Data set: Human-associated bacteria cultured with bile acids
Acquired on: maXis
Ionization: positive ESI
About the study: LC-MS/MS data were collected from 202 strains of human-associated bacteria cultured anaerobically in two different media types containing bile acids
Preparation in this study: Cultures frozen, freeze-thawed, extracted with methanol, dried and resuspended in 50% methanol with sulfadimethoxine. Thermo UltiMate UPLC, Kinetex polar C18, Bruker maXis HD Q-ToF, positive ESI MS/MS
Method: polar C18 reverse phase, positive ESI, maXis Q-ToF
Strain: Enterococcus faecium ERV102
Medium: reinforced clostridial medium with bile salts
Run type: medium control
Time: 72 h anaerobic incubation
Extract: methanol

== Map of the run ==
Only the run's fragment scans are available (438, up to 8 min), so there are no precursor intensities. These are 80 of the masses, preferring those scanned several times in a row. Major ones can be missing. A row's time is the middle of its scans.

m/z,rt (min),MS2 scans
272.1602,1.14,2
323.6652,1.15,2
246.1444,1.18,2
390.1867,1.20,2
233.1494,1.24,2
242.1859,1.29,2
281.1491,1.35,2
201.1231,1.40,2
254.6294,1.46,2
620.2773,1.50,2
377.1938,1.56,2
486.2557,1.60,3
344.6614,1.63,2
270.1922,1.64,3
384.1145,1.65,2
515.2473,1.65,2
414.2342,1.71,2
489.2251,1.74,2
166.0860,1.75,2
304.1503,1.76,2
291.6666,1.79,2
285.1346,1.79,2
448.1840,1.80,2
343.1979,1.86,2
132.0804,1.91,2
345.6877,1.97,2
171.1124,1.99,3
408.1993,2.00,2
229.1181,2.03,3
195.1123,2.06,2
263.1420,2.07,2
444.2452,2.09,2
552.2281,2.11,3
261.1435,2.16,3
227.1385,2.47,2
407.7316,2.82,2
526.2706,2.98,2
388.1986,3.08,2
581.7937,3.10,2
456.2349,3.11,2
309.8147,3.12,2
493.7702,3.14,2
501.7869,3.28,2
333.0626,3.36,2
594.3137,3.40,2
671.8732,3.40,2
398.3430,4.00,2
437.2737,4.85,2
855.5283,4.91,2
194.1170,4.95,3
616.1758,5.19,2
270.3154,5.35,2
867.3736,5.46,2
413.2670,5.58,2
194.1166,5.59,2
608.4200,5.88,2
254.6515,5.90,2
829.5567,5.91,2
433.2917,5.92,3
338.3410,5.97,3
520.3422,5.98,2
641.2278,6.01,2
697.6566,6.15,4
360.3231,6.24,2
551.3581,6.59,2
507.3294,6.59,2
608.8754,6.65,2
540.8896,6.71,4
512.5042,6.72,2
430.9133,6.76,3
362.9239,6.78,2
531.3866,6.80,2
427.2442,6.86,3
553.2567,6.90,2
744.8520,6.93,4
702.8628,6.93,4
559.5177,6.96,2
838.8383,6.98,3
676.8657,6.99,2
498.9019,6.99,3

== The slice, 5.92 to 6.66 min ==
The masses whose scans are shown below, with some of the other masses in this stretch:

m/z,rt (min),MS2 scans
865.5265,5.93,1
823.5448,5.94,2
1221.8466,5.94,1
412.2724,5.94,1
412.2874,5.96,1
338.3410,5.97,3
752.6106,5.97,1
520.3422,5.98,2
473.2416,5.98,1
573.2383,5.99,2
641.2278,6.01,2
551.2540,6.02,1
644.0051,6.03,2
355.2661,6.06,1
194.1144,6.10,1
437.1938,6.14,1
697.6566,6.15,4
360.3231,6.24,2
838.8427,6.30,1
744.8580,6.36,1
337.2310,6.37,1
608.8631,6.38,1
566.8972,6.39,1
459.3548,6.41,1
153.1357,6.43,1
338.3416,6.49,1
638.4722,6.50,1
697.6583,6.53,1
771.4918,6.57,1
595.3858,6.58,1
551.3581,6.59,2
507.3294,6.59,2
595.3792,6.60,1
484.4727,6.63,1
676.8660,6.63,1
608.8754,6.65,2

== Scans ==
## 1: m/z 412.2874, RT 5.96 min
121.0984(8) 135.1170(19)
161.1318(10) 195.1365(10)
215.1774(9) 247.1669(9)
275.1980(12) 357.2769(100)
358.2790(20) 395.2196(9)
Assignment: Small ions: 161.1318 C12H17+, 135.1170 C10H15+.

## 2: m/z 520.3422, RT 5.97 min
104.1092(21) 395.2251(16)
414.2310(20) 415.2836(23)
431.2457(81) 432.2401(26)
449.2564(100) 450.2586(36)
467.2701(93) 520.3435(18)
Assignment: The ion is C26H51NO7P+. This scan alone may not settle the call.

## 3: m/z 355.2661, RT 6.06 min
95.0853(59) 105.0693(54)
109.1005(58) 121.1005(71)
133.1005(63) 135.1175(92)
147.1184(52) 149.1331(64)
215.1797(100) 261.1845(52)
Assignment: Small ions: 133.1005 C10H13+, 121.1005 C9H13+, 109.1005 C8H13+, 105.0693 C8H9+, 95.0853 C7H11+.

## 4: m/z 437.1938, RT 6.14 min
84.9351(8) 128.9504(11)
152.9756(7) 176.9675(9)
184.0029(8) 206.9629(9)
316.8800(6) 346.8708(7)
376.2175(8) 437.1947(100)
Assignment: Best ion formula, uncertain: C24H30NaO6+. This scan alone may not settle the call.

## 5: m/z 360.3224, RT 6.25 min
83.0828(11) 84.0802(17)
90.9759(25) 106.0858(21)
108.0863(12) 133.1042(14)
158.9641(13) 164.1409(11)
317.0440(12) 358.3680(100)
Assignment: The ion is C22H43NNaO+. Another ion of the same compound would help confirm this. Much of the strong signal is not assigned to this ion.

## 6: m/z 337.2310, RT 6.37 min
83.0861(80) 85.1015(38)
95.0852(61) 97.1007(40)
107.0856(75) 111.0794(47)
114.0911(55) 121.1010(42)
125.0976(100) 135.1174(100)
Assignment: Small ions: 121.1010 C9H13+, 114.0911 C6H12NO+, 107.0856 C8H11+, 97.1007 C7H13+, 95.0852 C7H11+, 85.1015 C6H13+, 83.0861 C6H11+.

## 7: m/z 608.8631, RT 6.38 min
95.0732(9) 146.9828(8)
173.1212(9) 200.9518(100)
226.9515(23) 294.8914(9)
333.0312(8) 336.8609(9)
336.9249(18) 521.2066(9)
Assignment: Likely inorganic or metal-containing ion. This scan alone may not settle the call.

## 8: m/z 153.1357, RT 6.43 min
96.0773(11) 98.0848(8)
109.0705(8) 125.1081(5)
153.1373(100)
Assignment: The ion is C9H17N2+.

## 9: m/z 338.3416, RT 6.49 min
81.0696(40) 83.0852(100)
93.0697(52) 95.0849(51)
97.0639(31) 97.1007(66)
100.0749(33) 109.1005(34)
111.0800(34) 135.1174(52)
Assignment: Ion C22H44NO+, likely [M+H]+ of C22H43NO; structure open.
Assigned peaks:
  81.0696 C6H9+
  83.0852 C6H11+
  93.0697 C7H9+
  95.0849 C7H11+
  97.0639 C6H9O+
  97.1007 C7H13+
  100.0749 C5H10NO+
  109.1005 C8H13+
  111.0800 C7H11O+

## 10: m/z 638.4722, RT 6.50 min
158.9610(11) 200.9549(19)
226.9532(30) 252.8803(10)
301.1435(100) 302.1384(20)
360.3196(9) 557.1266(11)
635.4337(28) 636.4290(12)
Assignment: Best ion formula, uncertain: C33H69NO8P+. This scan alone may not settle the call. Much of the strong signal is not assigned to this ion.

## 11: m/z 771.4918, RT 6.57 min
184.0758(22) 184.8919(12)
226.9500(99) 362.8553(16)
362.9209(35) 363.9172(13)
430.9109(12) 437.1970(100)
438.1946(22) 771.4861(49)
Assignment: Tentatively the lipid PS 34:5 (C40H68NO10P, [M+NH4]+).

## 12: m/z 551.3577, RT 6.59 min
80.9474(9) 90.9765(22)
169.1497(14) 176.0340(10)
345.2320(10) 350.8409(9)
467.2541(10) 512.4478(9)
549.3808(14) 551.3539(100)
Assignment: Unassigned.

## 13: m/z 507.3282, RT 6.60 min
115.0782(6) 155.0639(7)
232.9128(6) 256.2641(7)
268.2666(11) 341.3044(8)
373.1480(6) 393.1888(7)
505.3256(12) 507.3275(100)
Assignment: Best ion formula, uncertain: C29H47O7+. This scan alone may not settle the call.

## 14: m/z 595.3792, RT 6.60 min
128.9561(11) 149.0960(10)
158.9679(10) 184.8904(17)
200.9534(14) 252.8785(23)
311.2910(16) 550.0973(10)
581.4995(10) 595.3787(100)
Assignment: Small ions: 149.0960 C10H13O+.

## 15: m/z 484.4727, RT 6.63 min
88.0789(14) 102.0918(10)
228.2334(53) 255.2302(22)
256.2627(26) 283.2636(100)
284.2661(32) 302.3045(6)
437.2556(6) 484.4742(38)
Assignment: Best ion formula, uncertain: C30H62NO3+.
Assigned peaks:
  102.0918 C5H12NO+
  255.2302 C16H31O2+
  256.2627 C16H34NO+
  283.2636 C18H35O2+
  302.3045 C18H40NO2+
  484.4742 C30H62NO3+ precursor
Possible structures for C30H61NO3 [M+H]+ (probability):
  10% CCCCCCCCCCCCCCCC(=O)OCCN(CCO)CCCCCCCCCC (in silico)
  90% none of these

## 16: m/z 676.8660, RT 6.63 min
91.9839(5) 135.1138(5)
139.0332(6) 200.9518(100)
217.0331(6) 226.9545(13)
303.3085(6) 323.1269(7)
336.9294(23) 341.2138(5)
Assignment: Likely inorganic or metal-containing ion. This scan alone may not settle the call.

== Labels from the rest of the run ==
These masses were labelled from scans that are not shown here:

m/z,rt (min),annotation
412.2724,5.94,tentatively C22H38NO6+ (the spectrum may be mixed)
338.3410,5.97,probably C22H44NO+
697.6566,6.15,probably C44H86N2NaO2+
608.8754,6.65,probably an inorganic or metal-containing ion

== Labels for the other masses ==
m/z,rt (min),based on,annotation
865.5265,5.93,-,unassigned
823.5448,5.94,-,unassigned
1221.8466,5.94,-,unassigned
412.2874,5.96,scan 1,unassigned
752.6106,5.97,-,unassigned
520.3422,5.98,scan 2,probably C26H51NO7P+
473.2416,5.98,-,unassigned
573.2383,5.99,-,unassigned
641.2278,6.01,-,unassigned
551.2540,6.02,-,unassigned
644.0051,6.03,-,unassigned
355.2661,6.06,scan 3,unassigned
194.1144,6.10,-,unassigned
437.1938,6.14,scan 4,tentatively C24H30NaO6+
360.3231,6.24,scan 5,probably C22H43NNaO+ (the spectrum may be mixed)
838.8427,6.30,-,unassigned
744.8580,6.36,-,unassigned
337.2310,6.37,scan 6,unassigned
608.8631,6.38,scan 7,probably an inorganic or metal-containing ion
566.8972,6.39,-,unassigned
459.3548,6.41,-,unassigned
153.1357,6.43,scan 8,probably C9H17N2+
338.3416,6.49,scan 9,probably C22H43NO [M+H]+
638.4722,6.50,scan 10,tentatively C33H69NO8P+ (the spectrum may be mixed)
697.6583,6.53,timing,probably [2M+Na]+ of the molecule that gives 338.3416 (C22H43NO)
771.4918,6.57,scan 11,"tentatively PS 34:5, C40H68NO10P [M+NH4]+"
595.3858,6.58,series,"probably a PEG-type polymer or detergent, in a series with steps of C2H4O"
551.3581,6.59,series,"probably a PEG-type polymer or detergent, in a series with steps of C2H4O"
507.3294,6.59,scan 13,"tentatively C29H47O7+, in a PEG-type series, so probably a contaminant"
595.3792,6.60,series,"probably a PEG-type polymer or detergent, in a series with steps of C2H4O"
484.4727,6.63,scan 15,tentatively C30H62NO3+
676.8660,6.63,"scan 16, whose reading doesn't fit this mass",unassigned

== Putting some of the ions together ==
- At 6.49 min, 2 masses probably come from one molecule, C22H43NO: 338.3416 [M+H]+ and 697.6583 [2M+Na]+.